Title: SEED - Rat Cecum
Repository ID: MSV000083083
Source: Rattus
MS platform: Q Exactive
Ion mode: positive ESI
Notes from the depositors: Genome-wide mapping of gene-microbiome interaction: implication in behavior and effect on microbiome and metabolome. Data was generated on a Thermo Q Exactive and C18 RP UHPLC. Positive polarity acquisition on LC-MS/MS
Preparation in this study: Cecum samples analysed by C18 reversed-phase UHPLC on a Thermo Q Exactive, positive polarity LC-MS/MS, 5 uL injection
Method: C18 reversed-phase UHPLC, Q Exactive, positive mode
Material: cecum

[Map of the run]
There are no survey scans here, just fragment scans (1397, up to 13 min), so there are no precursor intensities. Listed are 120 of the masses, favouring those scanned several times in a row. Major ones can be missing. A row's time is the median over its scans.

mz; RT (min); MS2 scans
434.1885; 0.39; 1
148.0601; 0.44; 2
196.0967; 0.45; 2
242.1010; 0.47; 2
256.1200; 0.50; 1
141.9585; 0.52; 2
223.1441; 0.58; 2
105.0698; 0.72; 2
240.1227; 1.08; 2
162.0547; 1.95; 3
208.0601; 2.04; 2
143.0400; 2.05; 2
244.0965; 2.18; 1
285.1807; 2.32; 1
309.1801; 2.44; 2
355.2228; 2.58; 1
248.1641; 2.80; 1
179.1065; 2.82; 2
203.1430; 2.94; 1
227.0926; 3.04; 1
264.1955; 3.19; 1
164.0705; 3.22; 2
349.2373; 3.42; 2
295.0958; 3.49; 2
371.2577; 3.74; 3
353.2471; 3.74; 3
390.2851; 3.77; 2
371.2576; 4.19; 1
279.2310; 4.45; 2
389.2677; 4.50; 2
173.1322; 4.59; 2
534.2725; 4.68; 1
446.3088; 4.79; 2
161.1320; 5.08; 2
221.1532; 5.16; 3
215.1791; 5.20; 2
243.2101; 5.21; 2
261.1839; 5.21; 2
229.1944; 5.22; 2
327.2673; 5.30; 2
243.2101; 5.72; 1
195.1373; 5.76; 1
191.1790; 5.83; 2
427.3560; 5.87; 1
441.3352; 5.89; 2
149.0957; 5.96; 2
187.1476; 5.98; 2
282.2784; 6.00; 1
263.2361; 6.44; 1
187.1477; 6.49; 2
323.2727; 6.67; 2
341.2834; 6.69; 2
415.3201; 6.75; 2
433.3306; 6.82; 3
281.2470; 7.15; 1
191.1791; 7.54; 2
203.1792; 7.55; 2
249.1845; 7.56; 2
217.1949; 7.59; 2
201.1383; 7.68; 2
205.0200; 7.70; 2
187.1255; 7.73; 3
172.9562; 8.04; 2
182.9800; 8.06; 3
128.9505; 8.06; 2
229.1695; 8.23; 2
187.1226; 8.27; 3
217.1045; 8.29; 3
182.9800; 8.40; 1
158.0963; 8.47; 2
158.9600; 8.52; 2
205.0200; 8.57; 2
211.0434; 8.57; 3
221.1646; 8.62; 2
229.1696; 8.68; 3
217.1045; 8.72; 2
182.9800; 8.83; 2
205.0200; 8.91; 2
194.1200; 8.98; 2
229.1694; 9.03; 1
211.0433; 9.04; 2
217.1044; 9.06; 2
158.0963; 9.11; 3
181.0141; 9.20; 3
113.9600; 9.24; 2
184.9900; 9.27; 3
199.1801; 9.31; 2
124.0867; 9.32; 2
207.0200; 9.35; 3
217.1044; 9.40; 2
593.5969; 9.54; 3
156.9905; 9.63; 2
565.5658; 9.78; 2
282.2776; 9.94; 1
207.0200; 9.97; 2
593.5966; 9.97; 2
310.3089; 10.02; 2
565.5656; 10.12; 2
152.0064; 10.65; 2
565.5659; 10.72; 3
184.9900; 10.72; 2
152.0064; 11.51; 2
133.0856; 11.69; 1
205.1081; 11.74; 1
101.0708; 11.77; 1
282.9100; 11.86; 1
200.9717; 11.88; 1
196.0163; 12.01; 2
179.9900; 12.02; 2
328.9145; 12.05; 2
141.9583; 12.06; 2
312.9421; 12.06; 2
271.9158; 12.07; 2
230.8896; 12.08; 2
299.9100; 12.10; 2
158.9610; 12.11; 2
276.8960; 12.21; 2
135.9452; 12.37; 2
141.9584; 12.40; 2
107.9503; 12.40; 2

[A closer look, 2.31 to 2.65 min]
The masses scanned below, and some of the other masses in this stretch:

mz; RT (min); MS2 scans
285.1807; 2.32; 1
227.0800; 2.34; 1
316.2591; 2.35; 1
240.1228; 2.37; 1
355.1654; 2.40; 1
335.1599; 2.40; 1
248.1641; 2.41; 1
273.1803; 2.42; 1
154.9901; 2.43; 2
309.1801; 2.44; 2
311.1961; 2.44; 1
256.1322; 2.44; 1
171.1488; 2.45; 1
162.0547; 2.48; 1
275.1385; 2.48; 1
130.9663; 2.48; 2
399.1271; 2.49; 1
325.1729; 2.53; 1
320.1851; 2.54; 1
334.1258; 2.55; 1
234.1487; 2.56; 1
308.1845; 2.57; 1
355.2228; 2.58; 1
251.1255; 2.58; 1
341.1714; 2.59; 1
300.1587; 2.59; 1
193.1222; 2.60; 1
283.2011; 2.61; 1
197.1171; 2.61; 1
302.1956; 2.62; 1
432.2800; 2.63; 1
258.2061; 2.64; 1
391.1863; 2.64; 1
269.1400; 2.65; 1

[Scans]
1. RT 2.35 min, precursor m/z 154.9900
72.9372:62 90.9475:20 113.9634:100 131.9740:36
Reads as inorganic or metal-containing ion. (p = 0.80)

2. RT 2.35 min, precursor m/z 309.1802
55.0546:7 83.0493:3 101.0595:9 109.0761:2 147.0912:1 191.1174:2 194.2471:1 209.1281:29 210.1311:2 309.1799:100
Tentative composition C16H25N2O4+. (p = 0.58).
Assigned peaks: 55.0546 C4H7+; 83.0493 C5H7O+; 101.0595 C5H9O2+; 109.0761 C6H9N2+; 147.0912 C9H11N2+; 191.1174 C11H15N2O+; 209.1281 C11H17N2O2+; 309.1799 C16H25N2O4+ (precursor)

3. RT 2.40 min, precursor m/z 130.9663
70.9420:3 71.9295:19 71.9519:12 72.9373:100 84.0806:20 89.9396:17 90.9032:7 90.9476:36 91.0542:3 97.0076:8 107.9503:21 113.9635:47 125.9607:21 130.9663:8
Reads as inorganic or metal-containing ion. (p = 0.80)

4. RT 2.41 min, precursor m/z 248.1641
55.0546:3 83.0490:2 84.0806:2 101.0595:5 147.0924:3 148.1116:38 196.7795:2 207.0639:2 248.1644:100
The ion is C15H22NO2+. (p = 1.00).
Assigned peaks: 55.0546 C4H7+; 83.0490 C5H7O+; 84.0806 C5H10N+; 101.0595 C5H9O2+; 148.1116 C10H14N+; 248.1644 C15H22NO2+ (precursor)

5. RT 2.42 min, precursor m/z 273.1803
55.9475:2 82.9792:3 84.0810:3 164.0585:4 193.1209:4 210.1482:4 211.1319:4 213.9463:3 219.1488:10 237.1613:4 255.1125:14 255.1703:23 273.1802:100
Tentative composition C13H25N2O4+. (p = 0.50).
Assigned peaks: 84.0810 C5H10N+; 210.1482 C12H20NO2+; 211.1319 C12H19O3+; 219.1488 C13H19N2O+; 255.1703 C13H23N2O3+; 273.1802 C13H25N2O4+ (precursor)

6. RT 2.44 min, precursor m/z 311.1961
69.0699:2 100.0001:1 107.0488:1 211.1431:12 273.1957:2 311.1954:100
Tentative composition C16H27N2O4+. (p = 0.59).
Assigned peaks: 69.0699 C5H9+; 107.0488 C7H7O+; 211.1431 C11H19N2O2+; 311.1954 C16H27N2O4+ (precursor)

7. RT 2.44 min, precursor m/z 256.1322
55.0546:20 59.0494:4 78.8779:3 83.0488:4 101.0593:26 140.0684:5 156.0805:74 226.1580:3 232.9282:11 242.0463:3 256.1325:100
Likely formula C16H18NO2 ([M]+, ion C16H18NO2+). (p = 0.95). Class: Pyridines and derivatives.
Assigned peaks: 55.0546 C4H7+; 59.0494 C3H7O+; 83.0488 C5H7O+; 101.0593 C5H9O2+; 156.0805 C11H10N+; 256.1325 C16H18NO2+ (precursor)
Candidates for C16H18NO2 [M]+, with the chance of each: O=C(O)CCCC[n+]1ccc(-c2ccccc2)cc1 (in silico): 18%; O=C(O)CCCC[n+]1cccc(-c2ccccc2)c1 (in silico): 3%; none of these: 79%

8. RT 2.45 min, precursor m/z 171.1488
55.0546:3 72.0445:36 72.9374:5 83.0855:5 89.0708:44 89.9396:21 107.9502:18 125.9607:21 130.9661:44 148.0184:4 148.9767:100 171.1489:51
Tentative composition C9H19N2O+. Much of the strong signal is not assigned to this ion.

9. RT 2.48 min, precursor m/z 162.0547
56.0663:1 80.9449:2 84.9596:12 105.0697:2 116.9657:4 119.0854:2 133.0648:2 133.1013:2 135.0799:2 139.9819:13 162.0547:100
Tentative composition C9H8NO2+. A better scan would help confirm this.

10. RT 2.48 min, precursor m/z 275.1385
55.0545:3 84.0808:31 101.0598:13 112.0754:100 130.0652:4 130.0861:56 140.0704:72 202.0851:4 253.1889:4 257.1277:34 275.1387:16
Likely formula C15H18N2O3 ([M+H]+, ion C15H19N2O3+). (p = 0.96).
Assigned peaks: 84.0808 C5H10N+; 101.0598 C5H9O2+; 112.0754 C6H10NO+; 130.0861 C6H12NO2+; 140.0704 C7H10NO2+; 202.0851 C12H12NO2+; 257.1277 C15H17N2O2+; 275.1387 C15H19N2O3+ (precursor)
Candidates for C15H18N2O3 [M+H]+, with the chance of each: O=C(O)CCCCNCC(=O)c1c[nH]c2ccccc12 (in silico): 10%; none of these: 90%

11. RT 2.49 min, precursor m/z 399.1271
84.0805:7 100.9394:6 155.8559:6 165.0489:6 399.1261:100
Tentative composition C17H20N4NaO6+. A better scan would help confirm this.

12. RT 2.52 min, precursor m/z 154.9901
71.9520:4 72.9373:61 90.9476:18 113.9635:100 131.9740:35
Reads as inorganic or metal-containing ion. (p = 0.80)

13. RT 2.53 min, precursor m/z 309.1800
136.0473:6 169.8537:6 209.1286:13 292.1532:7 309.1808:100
Likely formula C16H24N2O4 ([M+H]+, ion C16H25N2O4+). (p = 0.88).
Assigned peaks: 209.1286 C11H17N2O2+; 292.1532 C16H22NO4+; 309.1808 C16H25N2O4+ (precursor)

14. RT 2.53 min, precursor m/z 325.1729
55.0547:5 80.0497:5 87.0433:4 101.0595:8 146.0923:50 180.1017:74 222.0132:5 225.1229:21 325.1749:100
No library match. Formula: undetermined. Low-mass fragments fit 146.0923 C5H12N3O2+, 101.0595 C5H9O2+, 87.0433 C4H7O2+, 80.0497 C5H6N+, 55.0547 C4H7+.

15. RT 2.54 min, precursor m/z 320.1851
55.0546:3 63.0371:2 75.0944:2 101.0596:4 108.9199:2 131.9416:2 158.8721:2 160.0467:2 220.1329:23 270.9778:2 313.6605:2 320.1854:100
Likely formula C18H25NO4 ([M+H]+, ion C18H26NO4+). A better scan would help confirm this. (p = 0.78).
Assigned peaks: 55.0546 C4H7+; 101.0596 C5H9O2+; 220.1329 C13H18NO2+; 320.1854 C18H26NO4+ (precursor)

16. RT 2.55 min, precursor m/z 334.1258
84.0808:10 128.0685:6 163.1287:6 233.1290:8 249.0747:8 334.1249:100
Tentative composition C15H21NNaO6+. A better scan would help confirm this. (p = 0.83).
Assigned peaks: 84.0808 C5H10N+; 128.0685 C4H11NNaO2+; 249.0747 C13H13O5+; 334.1249 C15H21NNaO6+ (precursor)

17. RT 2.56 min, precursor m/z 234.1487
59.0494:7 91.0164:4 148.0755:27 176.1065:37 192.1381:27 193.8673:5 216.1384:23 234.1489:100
The ion is C14H20NO2+. (p = 0.97).
Assigned peaks: 59.0494 C3H7O+; 148.0755 C9H10NO+; 176.1065 C11H14NO+; 192.1381 C12H18NO+; 216.1384 C14H18NO+; 234.1489 C14H20NO2+ (precursor)

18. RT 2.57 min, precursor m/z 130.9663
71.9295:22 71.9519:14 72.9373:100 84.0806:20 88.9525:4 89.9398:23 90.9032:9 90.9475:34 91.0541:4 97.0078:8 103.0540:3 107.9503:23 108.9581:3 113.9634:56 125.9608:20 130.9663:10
Reads as inorganic or metal-containing ion. (p = 0.80)

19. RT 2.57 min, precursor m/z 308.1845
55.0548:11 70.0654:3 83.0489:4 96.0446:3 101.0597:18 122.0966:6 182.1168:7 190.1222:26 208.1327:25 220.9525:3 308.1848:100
Tentative composition C17H26NO4+. (p = 0.77).
Assigned peaks: 55.0548 C4H7+; 70.0654 C4H8N+; 83.0489 C5H7O+; 96.0446 C5H6NO+; 101.0597 C5H9O2+; 122.0966 C8H12N+; 182.1168 C10H16NO2+; 190.1222 C12H16NO+; 208.1327 C12H18NO2+; 308.1848 C17H26NO4+ (precursor)

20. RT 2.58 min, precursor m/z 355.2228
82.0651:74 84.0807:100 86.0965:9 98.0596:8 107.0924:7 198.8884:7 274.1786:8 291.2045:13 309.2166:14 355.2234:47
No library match. Tentative formulas, best first: C18H31N2O5+, score 0.80; C19H35N2S2+, score 0.16. The first would be C18H30N2O5 as [M+H]+. Assuming C18H31N2O5+: assigned product ions: 309.2166 C17H29N2O3+, 274.1786 C17H24NO2+, 98.0596 C5H8NO+, 86.0965 C5H12N+, 84.0807 C5H10N+, 82.0651 C5H8N+. Precursor loses CH2O2 to 309.2166.

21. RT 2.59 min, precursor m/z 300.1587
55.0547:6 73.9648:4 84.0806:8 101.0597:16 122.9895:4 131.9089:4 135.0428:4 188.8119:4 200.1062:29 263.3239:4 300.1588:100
The ion is C18H22NO3+. (p = 0.99).
Assigned peaks: 55.0547 C4H7+; 84.0806 C5H10N+; 101.0597 C5H9O2+; 200.1062 C13H14NO+; 300.1588 C18H22NO3+ (precursor)

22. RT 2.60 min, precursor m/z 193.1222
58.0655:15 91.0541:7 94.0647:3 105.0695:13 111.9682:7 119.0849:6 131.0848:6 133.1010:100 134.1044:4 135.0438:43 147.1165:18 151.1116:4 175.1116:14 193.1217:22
The ion is C12H17O2+. (p = 1.00).
Assigned peaks: 91.0541 C7H7+; 105.0695 C8H9+; 119.0849 C9H11+; 131.0848 C10H11+; 133.1010 C10H13+; 135.0438 C8H7O2+; 147.1165 C11H15+; 175.1116 C12H15O+; 193.1217 C12H17O2+ (precursor)
Candidates for C12H16O2 [M+H]+, with the chance of each: CC(=O)OC1CC2CC1C1CC=CC21: 22%; C=C(C)C1C=CC2(C)OC(=O)CC2C1: 6%; none of these: 72%

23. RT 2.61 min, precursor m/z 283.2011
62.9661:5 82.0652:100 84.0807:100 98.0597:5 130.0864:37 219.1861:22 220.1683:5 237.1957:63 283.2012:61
The ion is C15H27N2O3+. (p = 0.96). Class: Carboxylic acids and derivatives.
Assigned peaks: 82.0652 C5H8N+; 84.0807 C5H10N+; 98.0597 C5H8NO+; 130.0864 C6H12NO2+; 219.1861 C14H23N2+; 220.1683 C14H22NO+; 237.1957 C14H25N2O+; 283.2012 C15H27N2O3+ (precursor)

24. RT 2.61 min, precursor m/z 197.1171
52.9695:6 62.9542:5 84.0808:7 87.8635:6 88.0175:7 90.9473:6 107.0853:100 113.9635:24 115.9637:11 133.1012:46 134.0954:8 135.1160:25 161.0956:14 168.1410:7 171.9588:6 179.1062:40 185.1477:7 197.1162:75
[M+H]+ of C11H16O3; best candidate, uncertain: Loliolide, CC1(C)CC(O)CC2(C)OC(=O)C=C12. A better scan would help confirm this. (p = 0.66).
Assigned peaks: 107.0853 C8H11+; 133.1012 C10H13+; 135.1160 C10H15+; 161.0956 C11H13O+; 179.1062 C11H15O2+; 197.1162 C11H17O3+ (precursor)
Candidates for C11H16O3 [M+H]+, with the chance of each: Loliolide, CC1(C)CC(O)CC2(C)OC(=O)C=C12: 66%; 8-hydroxy-5,5-dimethyl-4-oxatricyclo[5.2.1.02,6]decan-3-one, CC1(C)OC(=O)C2C3CC(O)C(C3)C21: 3%; none of these: 31%

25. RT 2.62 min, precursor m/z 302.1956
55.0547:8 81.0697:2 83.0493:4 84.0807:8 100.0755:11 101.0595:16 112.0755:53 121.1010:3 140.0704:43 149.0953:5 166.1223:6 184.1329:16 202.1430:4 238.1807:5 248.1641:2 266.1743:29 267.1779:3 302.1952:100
Likely formula C15H27NO5 ([M+H]+, ion C15H28NO5+). (p = 0.93). Class: Fatty Acyls.
Assigned peaks: 55.0547 C4H7+; 81.0697 C6H9+; 83.0493 C5H7O+; 84.0807 C5H10N+; 100.0755 C5H10NO+; 101.0595 C5H9O2+; 112.0755 C6H10NO+; 121.1010 C9H13+; 140.0704 C7H10NO2+; 149.0953 C10H13O+; 166.1223 C10H16NO+; 184.1329 C10H18NO2+; 202.1430 C10H20NO3+; 238.1807 C14H24NO2+; 248.1641 C15H22NO2+; 266.1743 C15H24NO3+; 302.1952 C15H28NO5+ (precursor)

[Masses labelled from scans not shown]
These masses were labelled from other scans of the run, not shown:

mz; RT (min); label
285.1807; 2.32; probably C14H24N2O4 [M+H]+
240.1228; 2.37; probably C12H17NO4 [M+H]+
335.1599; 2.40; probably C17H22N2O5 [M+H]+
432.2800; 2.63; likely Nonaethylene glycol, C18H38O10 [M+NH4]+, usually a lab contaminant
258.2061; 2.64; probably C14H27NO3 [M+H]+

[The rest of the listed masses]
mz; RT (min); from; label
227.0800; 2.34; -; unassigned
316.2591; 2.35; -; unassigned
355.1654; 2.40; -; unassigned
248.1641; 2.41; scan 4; C15H22NO2+
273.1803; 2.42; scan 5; tentatively C13H25N2O4+
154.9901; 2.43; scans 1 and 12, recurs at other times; probably an inorganic or metal-containing ion (perhaps background, or a peak's tail)
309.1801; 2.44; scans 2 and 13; probably C16H24N2O4 [M+H]+
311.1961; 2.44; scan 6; tentatively C16H27N2O4+
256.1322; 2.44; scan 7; probably C16H18NO2 [M]+
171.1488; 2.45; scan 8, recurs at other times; tentatively C9H19N2O+ (the spectrum may be mixed) (perhaps background, or a peak's tail)
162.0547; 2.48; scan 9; tentatively C9H8NO2+
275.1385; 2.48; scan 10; probably C15H18N2O3 [M+H]+
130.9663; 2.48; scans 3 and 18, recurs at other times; probably an inorganic or metal-containing ion (perhaps background, or a peak's tail)
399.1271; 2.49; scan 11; tentatively C17H20N4NaO6+
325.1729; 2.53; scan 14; unassigned
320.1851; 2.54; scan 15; probably C18H25NO4 [M+H]+
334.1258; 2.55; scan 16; tentatively C15H21NNaO6+
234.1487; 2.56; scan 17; C14H20NO2+
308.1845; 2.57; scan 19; tentatively C17H26NO4+
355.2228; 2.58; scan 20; unassigned
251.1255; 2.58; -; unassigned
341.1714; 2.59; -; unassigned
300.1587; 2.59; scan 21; C18H22NO3+
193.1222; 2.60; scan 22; C12H17O2+
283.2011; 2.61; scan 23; C15H27N2O3+
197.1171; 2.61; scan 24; tentatively Loliolide, C11H16O3 [M+H]+
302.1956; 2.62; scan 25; probably C15H27NO5 [M+H]+
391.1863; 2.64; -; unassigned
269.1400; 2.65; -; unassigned